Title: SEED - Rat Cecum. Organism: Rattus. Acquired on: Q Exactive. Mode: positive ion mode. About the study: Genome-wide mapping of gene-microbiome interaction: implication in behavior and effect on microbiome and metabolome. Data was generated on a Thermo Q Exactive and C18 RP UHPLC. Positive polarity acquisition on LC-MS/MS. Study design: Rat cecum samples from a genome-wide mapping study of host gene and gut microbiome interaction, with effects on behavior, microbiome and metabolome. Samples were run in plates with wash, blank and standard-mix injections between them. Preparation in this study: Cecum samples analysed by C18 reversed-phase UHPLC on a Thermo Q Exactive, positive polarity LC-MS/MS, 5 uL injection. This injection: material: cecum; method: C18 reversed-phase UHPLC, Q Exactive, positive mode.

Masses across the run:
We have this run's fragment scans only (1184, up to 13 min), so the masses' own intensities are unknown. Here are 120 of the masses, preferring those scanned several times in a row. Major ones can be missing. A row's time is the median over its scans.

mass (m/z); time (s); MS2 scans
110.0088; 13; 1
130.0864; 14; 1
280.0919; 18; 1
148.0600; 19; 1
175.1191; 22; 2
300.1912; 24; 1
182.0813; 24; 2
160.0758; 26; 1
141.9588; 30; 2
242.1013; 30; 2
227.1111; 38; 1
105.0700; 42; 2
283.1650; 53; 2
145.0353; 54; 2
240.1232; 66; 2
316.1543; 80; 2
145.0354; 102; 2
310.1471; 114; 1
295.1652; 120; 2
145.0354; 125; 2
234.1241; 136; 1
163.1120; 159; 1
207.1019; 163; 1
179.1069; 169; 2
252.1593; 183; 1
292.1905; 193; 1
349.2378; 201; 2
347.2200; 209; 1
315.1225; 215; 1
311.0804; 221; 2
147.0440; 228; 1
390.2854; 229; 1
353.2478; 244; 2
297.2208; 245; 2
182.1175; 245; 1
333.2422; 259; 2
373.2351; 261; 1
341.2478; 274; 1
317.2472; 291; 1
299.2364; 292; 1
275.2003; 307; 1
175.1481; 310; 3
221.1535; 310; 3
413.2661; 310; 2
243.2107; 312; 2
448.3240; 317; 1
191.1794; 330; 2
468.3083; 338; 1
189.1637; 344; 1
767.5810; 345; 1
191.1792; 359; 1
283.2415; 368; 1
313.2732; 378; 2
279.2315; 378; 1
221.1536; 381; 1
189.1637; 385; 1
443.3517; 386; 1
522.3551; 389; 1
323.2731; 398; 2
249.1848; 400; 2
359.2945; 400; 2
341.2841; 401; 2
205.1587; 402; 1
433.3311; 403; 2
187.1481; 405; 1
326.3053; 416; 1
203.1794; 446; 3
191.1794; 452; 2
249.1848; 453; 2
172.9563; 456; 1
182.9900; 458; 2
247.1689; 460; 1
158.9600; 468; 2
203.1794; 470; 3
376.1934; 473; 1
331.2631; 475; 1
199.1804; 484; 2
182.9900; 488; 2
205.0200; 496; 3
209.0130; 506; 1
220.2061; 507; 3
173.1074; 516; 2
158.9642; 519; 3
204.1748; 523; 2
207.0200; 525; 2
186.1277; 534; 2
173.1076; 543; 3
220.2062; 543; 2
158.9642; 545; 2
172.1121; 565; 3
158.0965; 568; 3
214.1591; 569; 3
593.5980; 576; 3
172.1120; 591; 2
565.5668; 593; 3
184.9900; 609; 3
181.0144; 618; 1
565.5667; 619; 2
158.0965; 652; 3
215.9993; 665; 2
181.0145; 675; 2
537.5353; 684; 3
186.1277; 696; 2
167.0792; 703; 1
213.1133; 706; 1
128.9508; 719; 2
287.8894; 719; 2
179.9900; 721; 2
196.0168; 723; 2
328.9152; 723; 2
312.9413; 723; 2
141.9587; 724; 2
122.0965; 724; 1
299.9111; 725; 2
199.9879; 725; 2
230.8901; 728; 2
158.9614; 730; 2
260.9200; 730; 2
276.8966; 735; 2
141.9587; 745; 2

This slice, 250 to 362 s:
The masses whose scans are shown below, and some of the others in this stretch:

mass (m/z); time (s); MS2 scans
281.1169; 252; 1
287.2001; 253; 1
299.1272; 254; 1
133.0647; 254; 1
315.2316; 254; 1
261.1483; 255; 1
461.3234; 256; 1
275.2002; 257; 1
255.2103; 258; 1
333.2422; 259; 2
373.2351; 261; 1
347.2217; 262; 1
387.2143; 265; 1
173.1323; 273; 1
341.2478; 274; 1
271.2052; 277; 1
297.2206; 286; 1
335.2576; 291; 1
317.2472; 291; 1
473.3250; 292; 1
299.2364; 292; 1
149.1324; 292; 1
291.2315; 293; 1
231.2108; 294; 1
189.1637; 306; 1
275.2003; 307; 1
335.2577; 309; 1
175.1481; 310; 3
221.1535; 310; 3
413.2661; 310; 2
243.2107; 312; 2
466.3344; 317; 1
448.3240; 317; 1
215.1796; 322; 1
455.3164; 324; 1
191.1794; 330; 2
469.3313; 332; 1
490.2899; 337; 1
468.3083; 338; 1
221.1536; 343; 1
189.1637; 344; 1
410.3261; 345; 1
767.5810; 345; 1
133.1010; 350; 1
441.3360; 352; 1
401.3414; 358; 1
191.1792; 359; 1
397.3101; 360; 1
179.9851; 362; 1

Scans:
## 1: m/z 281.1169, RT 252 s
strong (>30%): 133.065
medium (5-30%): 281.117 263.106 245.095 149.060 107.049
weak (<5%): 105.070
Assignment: The ion is C18H17O3+. Estimated probability 0.98. Likely class: Furanoid lignans.
Fragment ions: 281.117 precursor; 263.106 C18H15O2+ loss of H2O; 245.095 C18H13O+ loss of 2 H2O; 149.060 C9H9O2+; 133.065 C9H9O+; 107.049 C7H7O+; 105.070 C8H9+

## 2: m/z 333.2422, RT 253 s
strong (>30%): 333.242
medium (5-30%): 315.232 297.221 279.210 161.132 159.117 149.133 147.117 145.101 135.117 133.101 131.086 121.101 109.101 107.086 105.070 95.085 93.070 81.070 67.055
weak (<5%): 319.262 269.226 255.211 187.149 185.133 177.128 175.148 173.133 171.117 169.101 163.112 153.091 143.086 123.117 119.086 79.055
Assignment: C21H33O3+; most likely C21H32O3 as [M+H]+. No structure assigned. Estimated probability 0.92.
Structure candidates for C21H32O3 [M+H]+, most likely first: CC12CCC3C(CCC4CC(O)CCC43C)C1CC=C2C(=O)CO (in silico): 0.10; Alfaxalone, CC(=O)C1CCC2C3CCC4CC(O)CCC4(C)C3C(=O)CC12C: 0.07; CC(=O)C1=CC(O)C2C3CCC4CC(O)CCC4(C)C3CCC12C: 0.06; CC(=O)C1CC2C3CCC4CC(O)CCC4(C)C3CCC2(C)C1=O: 0.04; CC(=O)C12OC1CC1C3CCC4CC(O)CCC4(C)C3CCC12C: 0.03; none of these: 0.70
Fragment ions: 333.242 precursor; 315.232 C21H31O2+ loss of H2O; 297.221 C21H29O+ loss of 2 H2O; 279.210 C21H27+ loss of 3 H2O; 269.226 C20H29+ loss of CH2O2 + H2O; 255.211 C19H27+ loss of C2H6O3; 187.149 C14H19+; 185.133 C14H17+; 177.128 C12H17O+; 175.148 C13H19+; 173.133 C13H17+; 171.117 C13H15+; 169.101 C13H13+; 163.112 C11H15O+; 161.132 C12H17+; 159.117 C12H15+; 153.091 C9H13O2+; 149.133 C11H17+; 147.117 C11H15+; 145.101 C11H13+; 143.086 C11H11+; 135.117 C10H15+; 133.101 C10H13+; 131.086 C10H11+; 123.117 C9H15+; 121.101 C9H13+; 119.086 C9H11+; 109.101 C8H13+; 107.086 C8H11+; 105.070 C8H9+; 95.085 C7H11+; 93.070 C7H9+; 81.070 C6H9+; 79.055 C6H7+; 67.055 C5H7+

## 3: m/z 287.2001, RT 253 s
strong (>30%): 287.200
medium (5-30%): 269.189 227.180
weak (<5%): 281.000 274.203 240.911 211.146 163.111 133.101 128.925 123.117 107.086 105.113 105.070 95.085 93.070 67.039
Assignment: The ion is C19H27O2+. Estimated probability 0.99.
Structure candidates for C19H26O2 [M+H]+, most likely first: CC1=C2CC(=O)CCC2C2CCC3(C)C(=O)CCC3C2C1: 0.21; androst-5-ene-3,17-dione, CC12CCC3C(CC=C4CC(=O)CCC43C)C1CCC2=O: 0.08; CC12CCC3C(CC=C4CC(O)=CCC43C)C1CCC2=O: 0.07; none of these: 0.64
Fragment ions: 287.200 precursor; 269.189 C19H25O+ loss of H2O; 227.180 C17H23+ loss of C2H4O2; 163.111 C11H15O+; 133.101 C10H13+; 123.117 C9H15+; 107.086 C8H11+; 105.070 C8H9+; 95.085 C7H11+; 93.070 C7H9+

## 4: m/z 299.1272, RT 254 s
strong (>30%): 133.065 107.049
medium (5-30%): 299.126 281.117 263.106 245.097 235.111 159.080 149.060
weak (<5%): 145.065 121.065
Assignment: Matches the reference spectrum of Enterolactone. Formula C18H18O4, ion [M+H]+, structure O=C1OCC(Cc2cccc(O)c2)C1Cc1cccc(O)c1. (Lignans, neolignans and related compounds > Furanoid lignans).
Fragment ions: 299.126 precursor; 281.117 C18H17O3+ loss of H2O; 263.106 C18H15O2+ loss of 2 H2O; 245.097 C18H13O+ loss of 3 H2O; 235.111 C17H15O+ loss of CH2O2 + H2O; 159.080 C11H11O+; 149.060 C9H9O2+; 145.065 C10H9O+; 133.065 C9H9O+; 121.065 C8H9O+; 107.049 C7H7O+ from *Cc1cccc(O)c1

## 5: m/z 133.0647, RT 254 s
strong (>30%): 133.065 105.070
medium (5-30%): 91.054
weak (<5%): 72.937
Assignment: The ion is C9H9O+. Estimated probability 1.00.
Fragment ions: 133.065 precursor; 105.070 C8H9+ loss of CO; 91.054 C7H7+ loss of C2H2O

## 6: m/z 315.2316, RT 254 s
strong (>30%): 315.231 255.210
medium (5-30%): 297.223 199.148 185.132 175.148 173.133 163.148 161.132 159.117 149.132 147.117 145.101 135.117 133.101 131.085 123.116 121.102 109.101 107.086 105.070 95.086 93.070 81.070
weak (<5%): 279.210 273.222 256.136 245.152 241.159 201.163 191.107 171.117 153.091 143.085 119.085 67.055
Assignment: Appears at about the same time as scan 2, and together they fit one molecule, C21H32O3, as [M+H]+ there and [M+H-H2O]+ here. That would make the ion C21H31O2+.
Fragment ions: 315.231 precursor; 279.210 C21H27+ loss of 2 H2O; 273.222 C19H29O+ loss of C2H2O; 255.210 C19H27+ loss of C2H4O2; 241.159 C17H21O+ loss of C4H10O; 201.163 C15H21+; 199.148 C15H19+; 191.107 C12H15O2+; 185.132 C14H17+; 175.148 C13H19+; 173.133 C13H17+; 171.117 C13H15+; 163.148 C12H19+; 161.132 C12H17+; 159.117 C12H15+; 153.091 C9H13O2+; 149.132 C11H17+; 147.117 C11H15+; 145.101 C11H13+; 143.085 C11H11+; 135.117 C10H15+; 133.101 C10H13+; 131.085 C10H11+; 123.116 C9H15+; 121.102 C9H13+; 119.085 C9H11+; 109.101 C8H13+; 107.086 C8H11+; 105.070 C8H9+; 95.086 C7H11+; 93.070 C7H9+; 81.070 C6H9+; 67.055 C5H7+

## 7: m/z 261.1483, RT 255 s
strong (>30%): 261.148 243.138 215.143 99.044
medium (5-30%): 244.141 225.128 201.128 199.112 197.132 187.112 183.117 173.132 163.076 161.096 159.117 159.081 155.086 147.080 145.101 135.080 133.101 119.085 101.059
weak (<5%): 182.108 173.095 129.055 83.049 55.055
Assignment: C16H21O3+; most likely C16H20O3 as [M+H]+. No structure assigned. Estimated probability 0.80.
Structure candidates, most likely first: CC(O)C=CC1C=CC(=O)C1=CCCCCCC(=O)O as [M+H-H2O]+: 0.07; CC=CCC1C=CC(=O)C1=CCC1CCCC(=O)O1 as [M+H]+: 0.05; none of these: 0.88
Fragment ions: 261.148 precursor; 243.138 C16H19O2+ loss of H2O; 225.128 C16H17O+ loss of 2 H2O; 215.143 C15H19O+ loss of CH2O2; 201.128 C14H17O+ loss of C2H4O2; 199.112 C14H15O+ loss of C2H6O2; 197.132 C15H17+ loss of CH2O2 + H2O; 187.112 C13H15O+ loss of C3H6O2; 183.117 C14H15+ loss of C2H6O3; 173.132 C13H17+ loss of C3H4O3; 173.095 C12H13O+ loss of C4H8O2; 163.076 C10H11O2+ loss of C6H10O; 161.096 C11H13O+; 159.117 C12H15+; 159.081 C11H11O+; 155.086 C12H11+; 147.080 C10H11O+; 145.101 C11H13+; 135.080 C9H11O+; 133.101 C10H13+; 129.055 C6H9O3+; 119.085 C9H11+; 101.059 C5H9O2+; 99.044 C5H7O2+; 83.049 C5H7O+; 55.055 C4H7+

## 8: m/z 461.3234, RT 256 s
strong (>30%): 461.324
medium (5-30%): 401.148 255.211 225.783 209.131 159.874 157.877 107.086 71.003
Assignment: Tentative composition C26H46NaO5+.

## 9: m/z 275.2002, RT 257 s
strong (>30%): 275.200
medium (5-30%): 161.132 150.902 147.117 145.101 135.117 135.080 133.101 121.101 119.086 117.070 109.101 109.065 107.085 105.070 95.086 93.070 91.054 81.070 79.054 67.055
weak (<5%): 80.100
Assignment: The ion is C18H27O2+. Estimated probability 1.00.
Fragment ions: 275.200 precursor; 161.132 C12H17+; 147.117 C11H15+; 145.101 C11H13+; 135.117 C10H15+; 135.080 C9H11O+; 133.101 C10H13+; 121.101 C9H13+; 119.086 C9H11+; 117.070 C9H9+; 109.101 C8H13+; 109.065 C7H9O+; 107.085 C8H11+; 105.070 C8H9+; 95.086 C7H11+; 93.070 C7H9+; 91.054 C7H7+; 81.070 C6H9+; 79.054 C6H7+; 67.055 C5H7+

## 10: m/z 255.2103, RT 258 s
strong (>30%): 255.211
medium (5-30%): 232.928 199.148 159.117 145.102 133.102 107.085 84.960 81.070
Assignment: The ion is C19H27+. Estimated probability 1.00. Likely class: Steroids and steroid derivatives.
Structure candidates for C19H30O2 [M+H-2H2O]+, most likely first: CC12CCC3C(CCC4CC(O)CCC43C)C1=CCC2O: 0.21; CC12C=CCC1C1C(O)CC3CC(O)CCC3(C)C1CC2: 0.10; none of these: 0.69
Fragment ions: 255.211 precursor; 199.148 C15H19+ loss of C4H8; 159.117 C12H15+ loss of C7H12; 145.102 C11H13+; 133.102 C10H13+; 107.085 C8H11+; 81.070 C6H9+

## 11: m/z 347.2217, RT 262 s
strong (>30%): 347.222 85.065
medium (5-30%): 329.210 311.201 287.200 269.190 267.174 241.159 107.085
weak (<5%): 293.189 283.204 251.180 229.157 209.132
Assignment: The ion is C21H31O4+. Estimated probability 1.00. Likely class: Steroids and steroid derivatives.
Fragment ions: 347.222 precursor; 311.201 C21H27O2+ loss of 2 H2O; 293.189 C21H25O+ loss of 3 H2O; 287.200 C19H27O2+ loss of C2H4O2; 269.190 C19H25O+ loss of C2H6O3; 267.174 C19H23O+; 251.180 C19H23+; 241.159 C17H21O+; 107.085 C8H11+; 85.065 C5H9O+

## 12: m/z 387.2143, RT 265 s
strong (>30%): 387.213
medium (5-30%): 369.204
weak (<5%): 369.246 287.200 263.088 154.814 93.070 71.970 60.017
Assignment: The ion is C21H32NaO5+. Estimated probability 0.93.
Fragment ions: 387.213 precursor; 369.204 C21H30NaO4+ loss of H2O; 287.200 C19H27O2+; 263.088 C12H16NaO5+; 93.070 C7H9+

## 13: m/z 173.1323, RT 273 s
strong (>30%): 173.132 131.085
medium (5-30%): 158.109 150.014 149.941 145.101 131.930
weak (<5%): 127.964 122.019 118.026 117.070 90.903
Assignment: The ion is C13H17+. Estimated probability 1.00.
Structure candidates, most likely first: 1,4,4-trimethyl-2,3-dihydronaphthalen-1-ol, CC1(C)CCC(C)(O)c2ccccc21 as [M+H-H2O]+: 0.18; 1,1,6-Trimethyl-1,2-dihydronaphthalene, Cc1ccc2c(c1)C=CCC2(C)C as [M+H]+: 0.06; 2-(5,6,7,8-tetrahydronaphthalen-2-yl)propan-2-ol, CC(C)(O)c1ccc2c(c1)CCCC2 as [M+H-H2O]+: 0.05; none of these: 0.71
Fragment ions: 173.132 precursor; 158.109 C12H14+•; 145.101 C11H13+ loss of C2H4; 131.085 C10H11+ loss of C3H6; 117.070 C9H9+ loss of C4H8

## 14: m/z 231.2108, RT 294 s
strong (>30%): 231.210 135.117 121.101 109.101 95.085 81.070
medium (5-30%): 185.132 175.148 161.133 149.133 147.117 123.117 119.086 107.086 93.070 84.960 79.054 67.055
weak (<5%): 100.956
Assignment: The ion is C17H27+. Estimated probability 1.00.
Fragment ions: 231.210 precursor; 175.148 C13H19+ loss of C4H8; 161.133 C12H17+ loss of C5H10; 149.133 C11H17+ loss of C6H10; 147.117 C11H15+ loss of C6H12; 135.117 C10H15+ loss of C7H12; 123.117 C9H15+; 121.101 C9H13+; 119.086 C9H11+; 109.101 C8H13+; 107.086 C8H11+; 95.085 C7H11+; 93.070 C7H9+; 81.070 C6H9+; 79.054 C6H7+; 67.055 C5H7+

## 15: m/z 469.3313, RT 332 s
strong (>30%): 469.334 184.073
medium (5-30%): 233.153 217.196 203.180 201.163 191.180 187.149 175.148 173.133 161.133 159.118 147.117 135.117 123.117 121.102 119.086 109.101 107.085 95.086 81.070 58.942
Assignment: Low-mass fragments fit 173.133 C13H17+, 161.133 C12H17+, 147.117 C11H15+, 135.117 C10H15+, 123.117 C9H15+, 121.102 C9H13+, 119.086 C9H11+, 109.101 C8H13+, 107.085 C8H11+, 95.086 C7H11+, 81.070 C6H9+.

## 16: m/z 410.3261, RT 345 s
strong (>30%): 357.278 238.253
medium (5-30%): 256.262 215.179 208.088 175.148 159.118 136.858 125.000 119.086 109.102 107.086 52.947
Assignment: The ion is C24H44NO4+. Estimated probability 0.98. Likely class: Steroids and steroid derivatives.
Fragment ions: 357.278 C24H37O2+ loss of 2 H2O + NH3; 238.253 C16H32N+; 215.179 C16H23+; 175.148 C13H19+; 119.086 C9H11+; 109.102 C8H13+; 107.086 C8H11+

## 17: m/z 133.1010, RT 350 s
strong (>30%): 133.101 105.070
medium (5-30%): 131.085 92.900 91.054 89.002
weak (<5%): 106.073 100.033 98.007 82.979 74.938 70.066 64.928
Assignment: C10H13+; most likely C10H14O as [M+H-H2O]+. No structure assigned. This scan alone may not settle the call. Estimated probability 0.74.
Structure candidates for C10H14O [M+H-H2O]+, most likely first: 4-tert-Butylphenol, CC(C)(C)c1ccc(O)cc1: 0.20; p-Cymen-8-ol, Cc1ccc(C(C)(C)O)cc1: 0.03; Cuminyl alcohol, CC(C)c1ccc(CO)cc1: 0.03; none of these: 0.74
Fragment ions: 133.101 precursor; 105.070 C8H9+ loss of C2H4; 91.054 C7H7+ loss of C3H6

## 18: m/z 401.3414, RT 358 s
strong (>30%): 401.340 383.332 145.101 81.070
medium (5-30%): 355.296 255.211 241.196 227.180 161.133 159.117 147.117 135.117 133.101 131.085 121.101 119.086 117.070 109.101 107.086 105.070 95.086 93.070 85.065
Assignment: [M+H-2H2O]+ of C27H48O4; probably 5beta-cholestane-3alpha,7alpha,12alpha,26-tetrol, CC(CO)CCCC(C)C1CCC2C3C(O)CC4CC(O)CCC4(C)C3CC(O)C12C or a near isomer. Estimated probability 0.75. Likely class: Steroids and steroid derivatives.
Structure candidates for C27H48O4 [M+H-2H2O]+, most likely first: 5beta-cholestane-3alpha,7alpha,12alpha,26-tetrol, CC(CO)CCCC(C)C1CCC2C3C(O)CC4CC(O)CCC4(C)C3CC(O)C12C: 0.24; none of these: 0.76
Fragment ions: 401.340 precursor; 383.332 C27H43O+ loss of H2O; 255.211 C19H27+; 227.180 C17H23+; 161.133 C12H17+; 159.117 C12H15+; 147.117 C11H15+; 145.101 C11H13+; 135.117 C10H15+; 133.101 C10H13+; 131.085 C10H11+; 121.101 C9H13+; 119.086 C9H11+; 117.070 C9H9+; 109.101 C8H13+; 107.086 C8H11+; 105.070 C8H9+; 95.086 C7H11+; 93.070 C7H9+; 85.065 C5H9O+; 81.070 C6H9+

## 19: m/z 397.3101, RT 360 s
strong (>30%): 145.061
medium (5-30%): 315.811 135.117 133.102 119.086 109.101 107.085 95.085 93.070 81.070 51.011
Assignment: Tentative composition C27H41O2+. Some main peaks are unassigned, so the spectrum may be mixed.

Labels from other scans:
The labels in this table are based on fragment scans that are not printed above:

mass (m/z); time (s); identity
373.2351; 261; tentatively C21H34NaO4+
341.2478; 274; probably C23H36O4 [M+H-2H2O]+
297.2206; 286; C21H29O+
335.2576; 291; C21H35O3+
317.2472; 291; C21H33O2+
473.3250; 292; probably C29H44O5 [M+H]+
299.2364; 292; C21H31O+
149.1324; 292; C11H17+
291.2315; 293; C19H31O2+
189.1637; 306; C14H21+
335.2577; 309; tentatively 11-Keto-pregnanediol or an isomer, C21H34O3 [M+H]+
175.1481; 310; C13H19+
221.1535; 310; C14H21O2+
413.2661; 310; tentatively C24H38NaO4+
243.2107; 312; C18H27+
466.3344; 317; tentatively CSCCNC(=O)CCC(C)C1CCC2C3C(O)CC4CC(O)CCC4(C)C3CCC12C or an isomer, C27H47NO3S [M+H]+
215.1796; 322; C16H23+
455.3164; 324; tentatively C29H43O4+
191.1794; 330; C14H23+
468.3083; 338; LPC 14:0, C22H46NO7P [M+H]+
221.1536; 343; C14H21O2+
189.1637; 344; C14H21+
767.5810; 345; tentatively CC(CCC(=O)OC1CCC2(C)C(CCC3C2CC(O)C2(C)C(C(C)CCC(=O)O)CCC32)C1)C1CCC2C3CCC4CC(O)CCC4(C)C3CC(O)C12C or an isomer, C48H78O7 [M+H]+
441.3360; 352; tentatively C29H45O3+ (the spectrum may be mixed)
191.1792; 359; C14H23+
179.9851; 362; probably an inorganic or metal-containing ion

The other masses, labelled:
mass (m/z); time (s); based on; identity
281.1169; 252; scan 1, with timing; probably [M+H-H2O]+ of the molecule that gives 299.1272 (putatively Enterolactone)
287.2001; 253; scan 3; C19H27O2+
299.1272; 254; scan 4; putatively Enterolactone, C18H18O4 [M+H]+
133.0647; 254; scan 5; C9H9O+
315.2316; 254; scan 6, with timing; probably [M+H-H2O]+ of the molecule that gives 333.2422 (C21H32O3)
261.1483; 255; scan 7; probably C16H20O3 [M+H]+
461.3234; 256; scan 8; tentatively C26H46NaO5+
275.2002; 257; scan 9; C18H27O2+
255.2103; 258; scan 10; C19H27+
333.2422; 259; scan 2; probably C21H32O3 [M+H]+
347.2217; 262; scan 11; C21H31O4+
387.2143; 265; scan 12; C21H32NaO5+
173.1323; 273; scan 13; C13H17+
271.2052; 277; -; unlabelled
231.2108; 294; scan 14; C17H27+
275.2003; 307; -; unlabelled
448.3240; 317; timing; probably [M+H-H2O]+ of the molecule that gives 466.3344 (C27H47NO3S)
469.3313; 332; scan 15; unlabelled
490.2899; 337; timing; probably [M+Na]+ of the molecule that gives 468.3083 (LPC 14:0)
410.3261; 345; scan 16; C24H44NO4+
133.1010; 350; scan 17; probably C10H14O [M+H-H2O]+
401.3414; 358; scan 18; likely 5beta-cholestane-3alpha,7alpha,12alpha,26-tetrol or an isomer, C27H48O4 [M+H-2H2O]+
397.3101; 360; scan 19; tentatively C27H41O2+ (the spectrum may be mixed)

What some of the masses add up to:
- At 254 s, 2 masses probably come from one molecule, putatively Enterolactone (C18H18O4): 299.1272 [M+H]+ and 281.1169 [M+H-H2O]+.
- At 259 s, 2 masses probably come from one molecule, C21H32O3: 333.2422 [M+H]+ and 315.2316 [M+H-H2O]+.
- At 317 s, 2 masses probably come from one molecule, tentatively CSCCNC(=O)CCC(C)C1CCC2C3C(O)CC4CC(O)CCC4(C)C3CCC12C or an isomer (C27H47NO3S): 466.3344 [M+H]+ and 448.3240 [M+H-H2O]+.
- At 338 s, 2 masses probably come from one molecule, LPC 14:0 (C22H46NO7P): 468.3083 [M+H]+ and 490.2899 [M+Na]+.